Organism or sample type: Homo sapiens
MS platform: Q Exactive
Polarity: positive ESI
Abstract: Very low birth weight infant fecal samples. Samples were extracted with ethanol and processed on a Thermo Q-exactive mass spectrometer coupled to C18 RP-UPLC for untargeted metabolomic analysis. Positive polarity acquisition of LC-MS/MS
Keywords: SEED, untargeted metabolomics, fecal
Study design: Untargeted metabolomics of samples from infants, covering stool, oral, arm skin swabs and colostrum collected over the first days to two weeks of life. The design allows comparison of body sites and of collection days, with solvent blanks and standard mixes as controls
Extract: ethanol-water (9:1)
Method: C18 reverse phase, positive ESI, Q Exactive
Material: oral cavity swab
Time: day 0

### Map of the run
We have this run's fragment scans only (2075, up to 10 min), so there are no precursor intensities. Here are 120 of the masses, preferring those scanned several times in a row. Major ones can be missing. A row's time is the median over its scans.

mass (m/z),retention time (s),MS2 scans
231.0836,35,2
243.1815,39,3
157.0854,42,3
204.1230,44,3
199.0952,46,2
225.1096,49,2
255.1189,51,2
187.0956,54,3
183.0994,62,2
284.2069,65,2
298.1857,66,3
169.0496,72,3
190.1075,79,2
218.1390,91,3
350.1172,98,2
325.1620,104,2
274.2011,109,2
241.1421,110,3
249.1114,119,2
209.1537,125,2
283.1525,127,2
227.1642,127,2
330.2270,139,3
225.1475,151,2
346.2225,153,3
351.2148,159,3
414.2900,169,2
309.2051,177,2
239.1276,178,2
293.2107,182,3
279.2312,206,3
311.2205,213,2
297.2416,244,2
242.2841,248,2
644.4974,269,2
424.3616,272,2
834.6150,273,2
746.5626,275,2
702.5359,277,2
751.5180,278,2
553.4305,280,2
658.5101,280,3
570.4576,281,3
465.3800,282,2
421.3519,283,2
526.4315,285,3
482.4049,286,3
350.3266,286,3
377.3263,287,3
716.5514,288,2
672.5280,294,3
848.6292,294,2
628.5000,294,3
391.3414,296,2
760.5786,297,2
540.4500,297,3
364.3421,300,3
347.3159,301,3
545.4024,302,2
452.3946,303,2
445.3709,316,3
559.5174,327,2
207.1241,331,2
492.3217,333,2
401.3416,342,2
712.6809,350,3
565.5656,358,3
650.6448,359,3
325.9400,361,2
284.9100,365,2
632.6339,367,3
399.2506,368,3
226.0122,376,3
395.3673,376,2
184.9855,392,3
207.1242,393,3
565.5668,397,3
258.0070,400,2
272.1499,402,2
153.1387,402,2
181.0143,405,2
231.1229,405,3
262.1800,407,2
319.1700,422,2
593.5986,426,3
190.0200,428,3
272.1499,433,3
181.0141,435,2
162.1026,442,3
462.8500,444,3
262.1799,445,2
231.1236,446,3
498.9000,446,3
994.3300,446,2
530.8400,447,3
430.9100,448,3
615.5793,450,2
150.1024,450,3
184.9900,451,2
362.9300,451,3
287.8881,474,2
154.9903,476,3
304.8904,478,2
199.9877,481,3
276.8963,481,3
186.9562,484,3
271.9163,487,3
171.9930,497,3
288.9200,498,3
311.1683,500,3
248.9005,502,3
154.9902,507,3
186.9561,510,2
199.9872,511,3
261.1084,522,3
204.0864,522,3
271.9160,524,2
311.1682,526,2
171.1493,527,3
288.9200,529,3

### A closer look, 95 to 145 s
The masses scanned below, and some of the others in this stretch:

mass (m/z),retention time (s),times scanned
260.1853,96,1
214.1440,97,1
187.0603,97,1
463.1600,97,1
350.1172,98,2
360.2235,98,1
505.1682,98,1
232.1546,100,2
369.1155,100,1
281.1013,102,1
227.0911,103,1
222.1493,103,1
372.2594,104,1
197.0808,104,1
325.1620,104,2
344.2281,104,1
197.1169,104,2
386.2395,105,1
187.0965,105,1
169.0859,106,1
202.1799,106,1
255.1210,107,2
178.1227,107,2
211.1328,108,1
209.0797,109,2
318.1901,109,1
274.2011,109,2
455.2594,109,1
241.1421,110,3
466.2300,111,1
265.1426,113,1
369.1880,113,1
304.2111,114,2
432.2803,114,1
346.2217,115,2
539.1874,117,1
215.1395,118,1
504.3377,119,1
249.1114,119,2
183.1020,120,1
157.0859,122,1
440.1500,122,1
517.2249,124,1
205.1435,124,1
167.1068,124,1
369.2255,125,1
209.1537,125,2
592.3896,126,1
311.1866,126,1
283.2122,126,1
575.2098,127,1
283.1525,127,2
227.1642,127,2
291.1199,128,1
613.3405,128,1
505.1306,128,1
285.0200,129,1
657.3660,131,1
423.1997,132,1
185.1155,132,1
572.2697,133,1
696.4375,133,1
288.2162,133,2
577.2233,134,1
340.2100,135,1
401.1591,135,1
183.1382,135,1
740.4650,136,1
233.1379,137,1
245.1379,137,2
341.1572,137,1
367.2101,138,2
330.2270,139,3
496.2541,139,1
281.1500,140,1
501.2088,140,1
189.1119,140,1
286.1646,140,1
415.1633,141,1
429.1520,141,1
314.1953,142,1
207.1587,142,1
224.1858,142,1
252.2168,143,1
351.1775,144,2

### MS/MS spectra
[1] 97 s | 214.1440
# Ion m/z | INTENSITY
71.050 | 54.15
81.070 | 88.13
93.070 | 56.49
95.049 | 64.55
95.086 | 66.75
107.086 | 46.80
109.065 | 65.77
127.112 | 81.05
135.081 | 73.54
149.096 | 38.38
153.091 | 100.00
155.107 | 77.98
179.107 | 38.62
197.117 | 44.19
Likely formula C11H16O3 ([M+NH4]+, ion C11H20NO3+). Confidence 0.96.
Annotated peaks: 71.050 C4H7O+ | 81.070 C6H9+ | 93.070 C7H9+ | 95.049 C6H7O+ | 95.086 C7H11+ | 107.086 C8H11+ | 109.065 C7H9O+ | 127.112 C8H15O+ | 135.081 C9H11O+ | 149.096 C10H13O+ | 153.091 C9H13O2+ | 155.107 C9H15O2+ | 179.107 C11H15O2+ | 197.117 C11H17O3+

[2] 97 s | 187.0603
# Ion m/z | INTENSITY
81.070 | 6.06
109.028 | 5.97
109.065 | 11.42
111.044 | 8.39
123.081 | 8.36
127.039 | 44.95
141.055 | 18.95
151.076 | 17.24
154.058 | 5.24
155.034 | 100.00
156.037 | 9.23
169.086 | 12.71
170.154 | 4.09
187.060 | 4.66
Likely formula C8H10O5 ([M+H]+, ion C8H11O5+). Confidence 0.95.
Annotated peaks: 81.070 C6H9+ | 109.028 C6H5O2+ | 109.065 C7H9O+ | 111.044 C6H7O2+ | 127.039 C6H7O3+ | 141.055 C7H9O3+ | 155.034 C7H7O4+ | 187.060 precursor
Structure candidates for C8H10O5 [M+H]+, most likely first: 5,6-dimethoxybenzene-1,2,4-triol, COc1c(O)cc(O)c(O)c1OC, p=8% | 3,6-dimethoxybenzene-1,2,4-triol, COc1cc(O)c(OC)c(O)c1O (in silico), p=7% | 2,4-dimethoxybenzene-1,3,5-triol, COc1c(O)cc(O)c(OC)c1O, p=4% | 4R-Talactone B, COC(=O)CC1=C(O)C(=O)OC1C, p=4% | something else, p=77%

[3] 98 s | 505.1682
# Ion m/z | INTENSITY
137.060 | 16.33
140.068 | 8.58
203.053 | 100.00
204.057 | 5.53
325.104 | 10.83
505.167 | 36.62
Tentative: Hovetrichoside A (C23H30O11, [M+Na]+), O(C1OC(CO)C(O)C(O)C1O)C(c1ccc(O)c(OC)c1)C(CO)c1ccc(O)c(OC)c1, or a close isomer.
Annotated peaks: 137.060 C8H9O2+ | 203.053 C6H12NaO6+ | 325.104 C17H18NaO5+ | 505.167 precursor

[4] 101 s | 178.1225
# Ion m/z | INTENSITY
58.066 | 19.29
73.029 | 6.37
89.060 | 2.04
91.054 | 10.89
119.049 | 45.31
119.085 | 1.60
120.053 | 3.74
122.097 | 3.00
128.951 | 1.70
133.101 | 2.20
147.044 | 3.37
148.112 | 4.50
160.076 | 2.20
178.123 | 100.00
Ion formula C11H16NO+; adduct and structure open. Confidence 1.00.
Annotated peaks: 58.066 C3H8N+ | 91.054 C7H7+ | 119.049 C8H7O+ | 122.097 C8H12N+ | 133.101 C10H13+ | 148.112 C10H14N+ | 178.123 precursor
Structure candidates for C11H16NO [M]+, most likely first: (2-formylphenyl)methyl-trimethylazanium, C[N+](C)(C)Cc1ccccc1C=O, p=16% | trimethyl(phenacyl)azanium, C[N+](C)(C)CC(=O)c1ccccc1, p=9% | (3-formylphenyl)methyl-trimethylazanium, C[N+](C)(C)Cc1cccc(C=O)c1, p=6% | something else, p=69%

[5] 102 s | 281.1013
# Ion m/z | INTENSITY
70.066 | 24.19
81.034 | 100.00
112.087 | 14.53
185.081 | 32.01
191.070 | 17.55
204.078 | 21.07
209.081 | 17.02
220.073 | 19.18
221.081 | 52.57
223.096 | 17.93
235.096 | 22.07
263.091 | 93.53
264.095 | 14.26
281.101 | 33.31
Level 4: C14H17O6+.
Annotated peaks: 81.034 C5H5O+ | 185.081 C9H13O4+ | 191.070 C11H11O3+ | 204.078 C12H12O3+• | 209.081 C11H13O4+ | 220.073 C12H12O4+• | 221.081 C12H13O4+ | 223.096 C12H15O4+ | 235.096 C13H15O4+ | 263.091 C14H15O5+ | 281.101 precursor

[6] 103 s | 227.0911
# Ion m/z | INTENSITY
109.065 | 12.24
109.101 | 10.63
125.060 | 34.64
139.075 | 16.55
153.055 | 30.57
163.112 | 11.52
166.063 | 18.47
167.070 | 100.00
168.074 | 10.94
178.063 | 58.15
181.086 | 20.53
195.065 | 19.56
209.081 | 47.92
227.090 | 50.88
The ion is best explained as C11H15O5+.
Annotated peaks: 109.065 C7H9O+ | 109.101 C8H13+ | 125.060 C7H9O2+ | 139.075 C8H11O2+ | 153.055 C8H9O3+ | 166.063 C9H10O3+• | 167.070 C9H11O3+ | 178.063 C10H10O3+• | 181.086 C10H13O3+ | 195.065 C10H11O4+ | 209.081 C11H13O4+ | 227.090 precursor

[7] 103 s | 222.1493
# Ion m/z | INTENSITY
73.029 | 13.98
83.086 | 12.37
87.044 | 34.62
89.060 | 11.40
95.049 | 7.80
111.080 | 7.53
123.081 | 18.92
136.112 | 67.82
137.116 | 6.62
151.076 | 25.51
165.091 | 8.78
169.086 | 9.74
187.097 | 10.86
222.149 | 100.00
Ion formula C13H20NO2+; adduct and structure open. Confidence 1.00.
Annotated peaks: 73.029 C3H5O2+ | 83.086 C6H11+ | 87.044 C4H7O2+ | 95.049 C6H7O+ | 111.080 C7H11O+ | 123.081 C8H11O+ | 136.112 C9H14N+ | 151.076 C9H11O2+ | 165.091 C10H13O2+ | 222.149 precursor

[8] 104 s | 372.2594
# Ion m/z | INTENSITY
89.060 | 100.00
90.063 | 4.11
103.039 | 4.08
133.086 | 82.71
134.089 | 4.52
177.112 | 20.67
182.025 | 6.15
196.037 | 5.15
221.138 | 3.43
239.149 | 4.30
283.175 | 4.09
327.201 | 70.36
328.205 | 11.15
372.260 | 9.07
Likely formula C16H34O8 ([M+NH4]+, ion C16H38NO8+). Confidence 0.94.
Annotated peaks: 89.060 C4H9O2+ | 103.039 C4H7O3+ | 133.086 C6H13O3+ | 177.112 C8H17O4+ | 239.149 C10H23O6+ | 283.175 C12H27O7+ | 327.201 C14H31O8+ | 372.260 precursor
Structure candidates for C16H34O8 [M+NH4]+, most likely first: CCOCCOCCOCCOCCOCCOCCOCCO, p=20% | something else, p=80%

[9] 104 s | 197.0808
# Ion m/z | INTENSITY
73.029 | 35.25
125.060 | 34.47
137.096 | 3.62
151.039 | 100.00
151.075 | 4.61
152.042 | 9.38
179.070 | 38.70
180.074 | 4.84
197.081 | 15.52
Ion formula C10H13O4+; adduct and structure open. Confidence 1.00.
Annotated peaks: 73.029 C3H5O2+ | 125.060 C7H9O2+ | 151.039 C8H7O3+ | 151.075 C9H11O2+ | 179.070 C10H11O3+ | 197.081 precursor

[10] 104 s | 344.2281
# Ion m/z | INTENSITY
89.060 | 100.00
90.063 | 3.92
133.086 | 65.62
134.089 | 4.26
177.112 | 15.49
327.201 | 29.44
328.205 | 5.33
C14H30O8, seen as [M+NH4]+; assigned to heptaethylene glycol, OCCOCCOCCOCCOCCOCCOCCO. Confidence 0.96.
Annotated peaks: 89.060 C4H9O2+ (*CCOCCO) | 133.086 C6H13O3+ (*CCOCCOCCO) | 177.112 C8H17O4+ (*CCOCCOCCOCCO) | 327.201 C14H31O8+
Structure candidates for C14H30O8 [M+NH4]+, most likely first: heptaethylene glycol, OCCOCCOCCOCCOCCOCCOCCO, p=96% | something else, p=4%

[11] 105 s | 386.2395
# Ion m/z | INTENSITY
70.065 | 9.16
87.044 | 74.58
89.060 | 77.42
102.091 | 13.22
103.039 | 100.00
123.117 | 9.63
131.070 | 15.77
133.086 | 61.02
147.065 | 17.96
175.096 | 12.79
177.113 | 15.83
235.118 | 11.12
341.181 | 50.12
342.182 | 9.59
Likely formula C16H32O9 ([M+NH4]+, ion C16H36NO9+). Confidence 0.96.
Annotated peaks: 87.044 C4H7O2+ | 89.060 C4H9O2+ | 103.039 C4H7O3+ | 123.117 C9H15+ | 131.070 C6H11O3+ | 133.086 C6H13O3+ | 147.065 C6H11O4+ | 175.096 C8H15O4+ | 177.113 C8H17O4+ | 341.181 C14H29O9+
Structure candidates for C16H32O9 [M+NH4]+, most likely first: CCOC(=O)COCCOCCOCCOCCOCCOCCO, p=11% | OCCOCCOCCOC=COCCOCCOCCOCCO (in silico), p=3% | something else, p=86%

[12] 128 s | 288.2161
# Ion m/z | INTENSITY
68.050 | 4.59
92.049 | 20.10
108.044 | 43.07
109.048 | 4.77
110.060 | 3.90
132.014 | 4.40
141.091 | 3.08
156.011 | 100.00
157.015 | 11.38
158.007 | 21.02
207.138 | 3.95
Tentative composition C15H30NO4+. This scan alone may not settle the call. Much of the strong signal is not assigned to this ion.

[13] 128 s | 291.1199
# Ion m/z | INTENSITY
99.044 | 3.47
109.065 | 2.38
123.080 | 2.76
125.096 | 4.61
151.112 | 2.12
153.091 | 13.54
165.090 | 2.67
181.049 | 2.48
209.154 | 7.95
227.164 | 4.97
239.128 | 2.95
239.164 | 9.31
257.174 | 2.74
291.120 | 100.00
Likely formula C14H20O5 ([M+Na]+, ion C14H20NaO5+). Confidence 0.75.
Annotated peaks: 99.044 C5H7O2+ | 109.065 C7H9O+ | 123.080 C8H11O+ | 125.096 C8H13O+ | 151.112 C10H15O+ | 153.091 C9H13O2+ | 181.049 C9H9O4+ | 239.128 C13H19O4+ | 291.120 precursor

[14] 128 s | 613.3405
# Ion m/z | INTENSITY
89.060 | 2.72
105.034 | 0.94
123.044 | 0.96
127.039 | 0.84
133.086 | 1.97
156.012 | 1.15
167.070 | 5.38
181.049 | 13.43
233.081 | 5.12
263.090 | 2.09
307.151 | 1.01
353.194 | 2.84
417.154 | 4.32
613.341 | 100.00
[M+Na]+ of C26H54O14, probably HO-PEG13-OH, OCCOCCOCCOCCOCCOCCOCCOCCOCCOCCOCCOCCOCCO. This ion alone may not settle the call. Confidence 0.74.
Annotated peaks: 89.060 C4H9O2+ (*CCOCCO) | 105.034 C7H5O+ | 123.044 C7H7O2+ | 127.039 C6H7O3+ | 133.086 C6H13O3+ (*CCOCCOCCO) | 167.070 C9H11O3+ | 181.049 C9H9O4+ | 233.081 C13H13O4+ | 613.341 precursor

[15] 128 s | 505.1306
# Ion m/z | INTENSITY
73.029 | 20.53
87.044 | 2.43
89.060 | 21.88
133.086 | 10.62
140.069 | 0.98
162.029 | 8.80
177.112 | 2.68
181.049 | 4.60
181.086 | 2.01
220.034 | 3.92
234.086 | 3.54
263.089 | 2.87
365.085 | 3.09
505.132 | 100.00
Tentatively 4-Hydroxy-2-methoxyphenol 1-O-(6-O-syringoyl)glucoside, COc1cc(O)ccc1OC1OC(COC(=O)c2cc(OC)c(O)c(OC)c2)C(O)C(O)C1O or a related isomer (C22H26O12, [M+Na]+). Confidence 0.52.
Annotated peaks: 73.029 C3H5O2+ | 87.044 C4H7O2+ | 89.060 C4H9O2+ | 133.086 C6H13O3+ | 162.029 C7H7NaO3+• | 177.112 C8H17O4+ | 181.049 C9H9O4+ | 181.086 C10H13O3+ | 220.034 C9H9NaO5+• | 234.086 C11H15NaO4+• | 263.089 C12H16NaO5+ | 505.132 precursor
Structure candidates for C22H26O12 [M+Na]+, most likely first: 4-Hydroxy-2-methoxyphenol 1-O-(6-O-syringoyl)glucoside, COc1cc(O)ccc1OC1OC(COC(=O)c2cc(OC)c(O)c(OC)c2)C(O)C(O)C1O, p=18% | COc1cc(OC2OC(COC(=O)c3cc(OC)c(O)c(OC)c3)C(O)C(O)C2O)ccc1O, p=12% | something else, p=70%

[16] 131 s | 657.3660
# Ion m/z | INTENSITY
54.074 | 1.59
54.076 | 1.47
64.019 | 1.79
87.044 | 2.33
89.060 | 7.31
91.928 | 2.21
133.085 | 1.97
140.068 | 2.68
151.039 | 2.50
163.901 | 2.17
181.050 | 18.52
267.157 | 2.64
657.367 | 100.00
[M+Na]+ of C28H58O15, probably HO-PEG14-OH, OCCOCCOCCOCCOCCOCCOCCOCCOCCOCCOCCOCCOCCOCCO. This scan alone may not settle the call. Confidence 0.72.
Annotated peaks: 87.044 C4H7O2+ | 89.060 C4H9O2+ (*CCOCCO) | 133.085 C6H13O3+ (*CCOCCOCCO) | 151.039 C8H7O3+ | 181.050 C9H9O4+ | 657.367 precursor
Structure candidates for C28H58O15 [M+Na]+, most likely first: HO-PEG14-OH, OCCOCCOCCOCCOCCOCCOCCOCCOCCOCCOCCOCCOCCOCCO, p=72% | something else, p=28%

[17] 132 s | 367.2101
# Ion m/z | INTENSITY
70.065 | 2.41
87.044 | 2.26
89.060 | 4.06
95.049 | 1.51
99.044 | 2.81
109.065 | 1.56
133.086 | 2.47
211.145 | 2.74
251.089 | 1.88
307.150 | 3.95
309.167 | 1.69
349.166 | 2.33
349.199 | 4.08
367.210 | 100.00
Mass differences fit H2O to 349.199. Low-mass fragments fit 89.060 C4H9O2+, 87.044 C4H7O2+, 70.065 C4H8N+. No formula scored well. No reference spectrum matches.

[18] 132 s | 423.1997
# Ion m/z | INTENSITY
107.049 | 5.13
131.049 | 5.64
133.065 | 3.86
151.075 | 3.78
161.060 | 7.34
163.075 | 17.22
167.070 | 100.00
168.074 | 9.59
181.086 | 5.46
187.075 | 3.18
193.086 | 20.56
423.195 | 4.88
[M+H]+ of C22H30O8; best candidate, uncertain: 5,5'-Dimethoxysecoisolariciresinol, COc1cc(CC(CO)C(CO)Cc2cc(OC)c(O)c(OC)c2)cc(OC)c1O. Confidence 0.56.
Annotated peaks: 107.049 C7H7O+ | 131.049 C9H7O+ | 161.060 C10H9O2+ | 163.075 C10H11O2+ | 167.070 C9H11O3+ | 181.086 C10H13O3+ | 193.086 C11H13O3+
Structure candidates for C22H30O8 [M+H]+, most likely first: 5,5'-Dimethoxysecoisolariciresinol, COc1cc(CC(CO)C(CO)Cc2cc(OC)c(O)c(OC)c2)cc(OC)c1O, p=56% | COc1cc(CC(O)C(O)CC(O)CCc2cc(OC)c(O)c(OC)c2)ccc1O, p=4% | something else, p=40%

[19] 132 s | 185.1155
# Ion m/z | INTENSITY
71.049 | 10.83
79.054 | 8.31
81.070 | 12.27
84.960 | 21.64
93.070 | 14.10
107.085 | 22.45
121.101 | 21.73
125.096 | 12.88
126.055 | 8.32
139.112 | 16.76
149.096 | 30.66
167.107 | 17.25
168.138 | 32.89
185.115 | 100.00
Low-mass fragments fit 121.101 C9H13+, 107.085 C8H11+, 93.070 C7H9+, 81.070 C6H9+, 79.054 C6H7+, 71.049 C4H7O+. No formula scored well. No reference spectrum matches.

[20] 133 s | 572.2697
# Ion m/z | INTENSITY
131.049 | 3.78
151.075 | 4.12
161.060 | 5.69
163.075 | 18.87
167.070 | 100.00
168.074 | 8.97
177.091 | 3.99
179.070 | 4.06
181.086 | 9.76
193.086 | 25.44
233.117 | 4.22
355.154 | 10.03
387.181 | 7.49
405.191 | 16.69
Tentatively Ssioriside, COc1cc(CC(CO)C(COC2OCC(O)C(O)C2O)Cc2cc(OC)c(O)c(OC)c2)cc(OC)c1O or a related isomer (C27H38O12, [M+NH4]+). Confidence 0.69. Class: Lignan glycosides.
Annotated peaks: 151.075 C9H11O2+ | 161.060 C10H9O2+ | 163.075 C10H11O2+ | 167.070 C9H11O3+ | 179.070 C10H11O3+ | 181.086 C10H13O3+ | 193.086 C11H13O3+ | 233.117 C14H17O3+ | 405.191 C22H29O7+

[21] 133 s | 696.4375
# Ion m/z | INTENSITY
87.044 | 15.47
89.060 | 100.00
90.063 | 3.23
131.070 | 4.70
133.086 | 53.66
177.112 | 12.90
[M+NH4]+ of C30H62O16, probably HO-PEG15-OH, OCCOCCOCCOCCOCCOCCOCCOCCOCCOCCOCCOCCOCCOCCOCCO. Confidence 0.89.
Annotated peaks: 87.044 C4H7O2+ | 89.060 C4H9O2+ (*CCOCCO) | 131.070 C6H11O3+ | 133.086 C6H13O3+ (*CCOCCOCCO) | 177.112 C8H17O4+ (*CCOCCOCCOCCO)
Structure candidates for C30H62O16 [M+NH4]+, most likely first: HO-PEG15-OH, OCCOCCOCCOCCOCCOCCOCCOCCOCCOCCOCCOCCOCCOCCOCCO, p=89% | something else, p=11%

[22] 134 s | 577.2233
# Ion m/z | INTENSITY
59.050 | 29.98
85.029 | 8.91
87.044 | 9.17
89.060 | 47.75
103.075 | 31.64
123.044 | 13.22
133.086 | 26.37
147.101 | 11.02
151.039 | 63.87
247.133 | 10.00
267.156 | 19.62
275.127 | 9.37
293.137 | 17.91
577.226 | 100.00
Appears at about the same time as scan 20, and the two masses fit one molecule, C27H38O12, as [M+NH4]+ there and [M+Na]+ here. So this ion is probably C27H38NaO12+.
Annotated peaks: 59.050 C3H7O+ | 85.029 C4H5O2+ | 87.044 C4H7O2+ | 89.060 C4H9O2+ | 103.075 C5H11O2+ | 123.044 C7H7O2+ | 133.086 C6H13O3+ | 147.101 C7H15O3+ | 151.039 C8H7O3+ | 247.133 C15H19O3+ | 267.156 C13H24NaO4+ | 275.127 C16H19O4+ | 577.226 precursor
Structure candidates for C27H38O12 [M+Na]+, most likely first: Ssioriside, COc1cc(CC(CO)C(COC2OCC(O)C(O)C2O)Cc2cc(OC)c(O)c(OC)c2)cc(OC)c1O, p=31% | something else, p=69%

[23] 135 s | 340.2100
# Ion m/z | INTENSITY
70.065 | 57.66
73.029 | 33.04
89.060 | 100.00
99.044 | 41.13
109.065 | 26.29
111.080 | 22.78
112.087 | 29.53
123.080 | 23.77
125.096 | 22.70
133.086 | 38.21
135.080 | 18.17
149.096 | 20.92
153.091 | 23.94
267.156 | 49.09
Low-mass fragments fit 89.060 C4H9O2+, 73.029 C3H5O2+, 70.065 C4H8N+. No formula scored well. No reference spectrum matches.

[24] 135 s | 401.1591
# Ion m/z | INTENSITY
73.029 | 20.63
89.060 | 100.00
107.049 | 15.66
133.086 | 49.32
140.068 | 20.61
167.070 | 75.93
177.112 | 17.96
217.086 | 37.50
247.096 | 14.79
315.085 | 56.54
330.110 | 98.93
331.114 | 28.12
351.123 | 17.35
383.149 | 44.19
Reads as calcium adduct ion (CaC16H29N2O7+). Confidence 0.58.

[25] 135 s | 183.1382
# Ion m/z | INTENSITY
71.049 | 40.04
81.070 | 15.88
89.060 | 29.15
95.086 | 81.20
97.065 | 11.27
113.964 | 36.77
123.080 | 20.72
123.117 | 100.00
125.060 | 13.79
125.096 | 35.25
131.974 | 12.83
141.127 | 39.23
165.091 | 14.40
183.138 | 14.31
Likely formula C11H18O2 ([M+H]+, ion C11H19O2+). Confidence 0.86.
Annotated peaks: 71.049 C4H7O+ | 81.070 C6H9+ | 95.086 C7H11+ | 97.065 C6H9O+ | 123.080 C8H11O+ | 123.117 C9H15+ | 125.060 C7H9O2+ | 125.096 C8H13O+ | 141.127 C9H17O+ | 183.138 precursor

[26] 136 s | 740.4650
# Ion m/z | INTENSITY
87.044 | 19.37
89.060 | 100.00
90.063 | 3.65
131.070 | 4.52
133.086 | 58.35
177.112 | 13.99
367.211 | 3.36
[M+NH4]+ of C32H66O17, probably HO-PEG16-OH, OCCOCCOCCOCCOCCOCCOCCOCCOCCOCCOCCOCCOCCOCCOCCOCCO. Confidence 0.84. Class: Organooxygen compounds.
Annotated peaks: 87.044 C4H7O2+ | 89.060 C4H9O2+ (*CCOCCO) | 131.070 C6H11O3+ | 133.086 C6H13O3+ (*CCOCCOCCO) | 177.112 C8H17O4+ (*CCOCCOCCOCCO)
Structure candidates for C32H66O17 [M+NH4]+, most likely first: HO-PEG16-OH, OCCOCCOCCOCCOCCOCCOCCOCCOCCOCCOCCOCCOCCOCCOCCOCCO, p=84% | something else, p=16%

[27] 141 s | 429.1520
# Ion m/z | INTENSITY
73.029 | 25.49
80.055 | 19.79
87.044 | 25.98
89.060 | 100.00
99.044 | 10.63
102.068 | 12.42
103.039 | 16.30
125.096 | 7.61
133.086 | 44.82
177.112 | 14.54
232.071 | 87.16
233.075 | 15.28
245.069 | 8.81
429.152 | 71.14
Likely formula C21H26O8 ([M+Na]+, ion C21H26NaO8+). Confidence 0.85.
Annotated peaks: 73.029 C3H5O2+ | 87.044 C4H7O2+ | 89.060 C4H9O2+ | 99.044 C5H7O2+ | 103.039 C4H7O3+ | 125.096 C8H13O+ | 133.086 C6H13O3+ | 177.112 C8H17O4+ | 232.071 C11H13NaO4+• | 429.152 precursor
Structure candidates for C21H26O8 [M+Na]+, most likely first: COc1cc(C(O)C(CO)Oc2c(OC)cc(C=CCO)cc2OC)ccc1O, p=47% | something else, p=53%

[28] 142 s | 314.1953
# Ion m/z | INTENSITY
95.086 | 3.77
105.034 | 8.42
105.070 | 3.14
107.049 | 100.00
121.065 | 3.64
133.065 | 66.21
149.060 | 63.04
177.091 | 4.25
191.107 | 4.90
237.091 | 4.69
Likely formula C16H24O5 ([M+NH4]+, ion C16H28NO5+). Confidence 0.78.
Annotated peaks: 105.034 C7H5O+ | 107.049 C7H7O+ | 133.065 C9H9O+ | 149.060 C9H9O2+

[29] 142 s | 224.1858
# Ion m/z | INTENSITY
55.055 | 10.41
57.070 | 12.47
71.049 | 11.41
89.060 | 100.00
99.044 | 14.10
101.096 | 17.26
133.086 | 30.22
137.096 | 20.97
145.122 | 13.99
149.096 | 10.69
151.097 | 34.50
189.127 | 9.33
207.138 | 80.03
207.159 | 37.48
[M+NH4]+ of C10H22O4, probably Triethylene glycol monobutyl ether, CCCCOCCOCCOCCO. Confidence 0.88. Class: Organooxygen compounds.
Annotated peaks: 55.055 C4H7+ | 57.070 C4H9+ (*CCCC) | 71.049 C4H7O+ | 89.060 C4H9O2+ (*CCOCCO) | 99.044 C5H7O2+ | 101.096 C6H13O+ (*CCOCCCC) | 145.122 C8H17O2+ (*CCOCCOCCCC) | 151.097 C6H15O4+ (*OCCOCCOCCO) | 207.159 C10H23O4+
Structure candidates for C10H22O4 [M+NH4]+, most likely first: Triethylene glycol monobutyl ether, CCCCOCCOCCOCCO, p=88% | something else, p=12%

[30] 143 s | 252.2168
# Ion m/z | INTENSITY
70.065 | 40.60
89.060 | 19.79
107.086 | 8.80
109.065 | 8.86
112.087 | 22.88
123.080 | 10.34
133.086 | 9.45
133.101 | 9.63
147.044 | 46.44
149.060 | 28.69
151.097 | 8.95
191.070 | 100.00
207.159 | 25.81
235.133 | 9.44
Tentative composition C12H30NO4+. The call may need more than this one scan. Much of the strong signal is not assigned to this ion.

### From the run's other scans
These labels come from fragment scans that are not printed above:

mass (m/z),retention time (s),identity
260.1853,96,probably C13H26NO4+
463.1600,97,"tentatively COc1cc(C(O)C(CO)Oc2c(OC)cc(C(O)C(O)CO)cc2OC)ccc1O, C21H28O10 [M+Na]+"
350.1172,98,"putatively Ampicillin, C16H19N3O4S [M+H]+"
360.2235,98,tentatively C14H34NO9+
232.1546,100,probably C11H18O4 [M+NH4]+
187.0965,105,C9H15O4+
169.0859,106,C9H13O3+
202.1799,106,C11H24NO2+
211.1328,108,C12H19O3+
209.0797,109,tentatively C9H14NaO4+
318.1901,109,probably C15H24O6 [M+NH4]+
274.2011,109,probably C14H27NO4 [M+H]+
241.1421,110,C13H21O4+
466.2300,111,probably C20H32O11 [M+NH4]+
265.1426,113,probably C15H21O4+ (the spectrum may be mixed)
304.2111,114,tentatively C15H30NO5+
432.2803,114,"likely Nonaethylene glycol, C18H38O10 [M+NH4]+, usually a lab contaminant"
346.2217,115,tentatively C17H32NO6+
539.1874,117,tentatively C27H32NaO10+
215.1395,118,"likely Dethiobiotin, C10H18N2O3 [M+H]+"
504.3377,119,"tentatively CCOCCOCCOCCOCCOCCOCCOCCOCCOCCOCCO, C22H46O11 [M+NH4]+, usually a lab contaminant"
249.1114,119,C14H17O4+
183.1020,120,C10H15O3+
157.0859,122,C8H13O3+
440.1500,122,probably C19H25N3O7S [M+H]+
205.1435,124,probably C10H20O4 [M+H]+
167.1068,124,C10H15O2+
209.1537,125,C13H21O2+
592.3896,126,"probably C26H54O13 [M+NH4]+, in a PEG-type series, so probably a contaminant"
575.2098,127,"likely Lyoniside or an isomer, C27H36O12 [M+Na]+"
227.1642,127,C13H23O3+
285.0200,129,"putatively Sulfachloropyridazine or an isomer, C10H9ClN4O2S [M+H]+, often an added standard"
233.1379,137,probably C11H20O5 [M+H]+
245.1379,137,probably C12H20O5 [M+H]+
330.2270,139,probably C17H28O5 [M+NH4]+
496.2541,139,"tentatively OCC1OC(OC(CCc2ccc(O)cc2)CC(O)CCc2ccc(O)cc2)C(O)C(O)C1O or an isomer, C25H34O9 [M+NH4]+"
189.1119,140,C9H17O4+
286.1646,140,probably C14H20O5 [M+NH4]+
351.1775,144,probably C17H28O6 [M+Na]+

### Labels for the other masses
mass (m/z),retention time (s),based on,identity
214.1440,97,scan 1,probably C11H16O3 [M+NH4]+
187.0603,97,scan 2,probably C8H10O5 [M+H]+
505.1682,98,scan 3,"tentatively Hovetrichoside A or an isomer, C23H30O11 [M+Na]+"
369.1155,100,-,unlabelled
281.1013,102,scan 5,C14H17O6+
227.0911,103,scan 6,C11H15O5+
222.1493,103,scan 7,C13H20NO2+
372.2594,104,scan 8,"probably C16H34O8 [M+NH4]+, in a PEG-type series, so probably a contaminant"
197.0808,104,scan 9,C10H13O4+
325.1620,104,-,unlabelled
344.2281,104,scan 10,"heptaethylene glycol, C14H30O8 [M+NH4]+, usually a lab contaminant"
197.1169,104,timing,probably [M+H-H2O]+ of the molecule that gives 232.1546 (C11H18O4)
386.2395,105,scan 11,probably C16H32O9 [M+NH4]+
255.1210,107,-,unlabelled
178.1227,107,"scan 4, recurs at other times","C11H16NO+ (perhaps background, or a peak's tail)"
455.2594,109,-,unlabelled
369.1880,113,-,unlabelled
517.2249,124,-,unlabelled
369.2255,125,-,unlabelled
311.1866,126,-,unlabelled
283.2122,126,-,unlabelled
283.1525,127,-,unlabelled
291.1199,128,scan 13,probably C14H20O5 [M+Na]+
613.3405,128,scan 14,"likely HO-PEG13-OH, C26H54O14 [M+Na]+, usually a lab contaminant"
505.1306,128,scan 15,"tentatively 4-Hydroxy-2-methoxyphenol 1-O-(6-O-syringoyl)glucoside or an isomer, C22H26O12 [M+Na]+"
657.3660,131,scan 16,"likely HO-PEG14-OH, C28H58O15 [M+Na]+, usually a lab contaminant"
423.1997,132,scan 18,"tentatively 5,5'-Dimethoxysecoisolariciresinol, C22H30O8 [M+H]+"
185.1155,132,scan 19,unlabelled
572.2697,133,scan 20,"tentatively Ssioriside or an isomer, C27H38O12 [M+NH4]+"
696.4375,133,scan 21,"likely HO-PEG15-OH, C30H62O16 [M+NH4]+, usually a lab contaminant"
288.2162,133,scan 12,tentatively C15H30NO4+ (the spectrum may be mixed)
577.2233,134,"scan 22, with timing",probably [M+Na]+ of the molecule that gives 572.2697 (tentatively Ssioriside or an isomer)
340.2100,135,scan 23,unlabelled
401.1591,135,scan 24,probably a calcium adduct ion
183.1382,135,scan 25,probably C11H18O2 [M+H]+
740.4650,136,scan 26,"likely HO-PEG16-OH, C32H66O17 [M+NH4]+, usually a lab contaminant"
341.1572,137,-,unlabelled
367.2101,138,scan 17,unlabelled
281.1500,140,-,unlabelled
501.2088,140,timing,probably [M+Na]+ of the molecule that gives 496.2541 (C25H34O9)
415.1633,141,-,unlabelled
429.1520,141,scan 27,probably C21H26O8 [M+Na]+
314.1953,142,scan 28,probably C16H24O5 [M+NH4]+
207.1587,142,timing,"probably [M+H]+ of the molecule that gives 224.1858 (likely Triethylene glycol monobutyl ether), usually a lab contaminant"
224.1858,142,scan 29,"likely Triethylene glycol monobutyl ether, C10H22O4 [M+NH4]+, usually a lab contaminant"
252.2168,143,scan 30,tentatively C12H30NO4+ (the spectrum may be mixed)

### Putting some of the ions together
- At 100 s, 2 masses probably come from one molecule, C11H18O4: 232.1546 [M+NH4]+ and 197.1169 [M+H-H2O]+.
- At 133 s, 2 masses probably come from one molecule, tentatively Ssioriside or an isomer (C27H38O12): 572.2697 [M+NH4]+ and 577.2233 [M+Na]+.
- At 139 s, 2 masses probably come from one molecule, tentatively OCC1OC(OC(CCc2ccc(O)cc2)CC(O)CCc2ccc(O)cc2)C(O)C(O)C1O or an isomer (C25H34O9): 496.2541 [M+NH4]+ and 501.2088 [M+Na]+.
- At 142 s, 2 masses probably come from one molecule, likely Triethylene glycol monobutyl ether (C10H22O4), usually a lab contaminant: 224.1858 [M+NH4]+ and 207.1587 [M+H]+.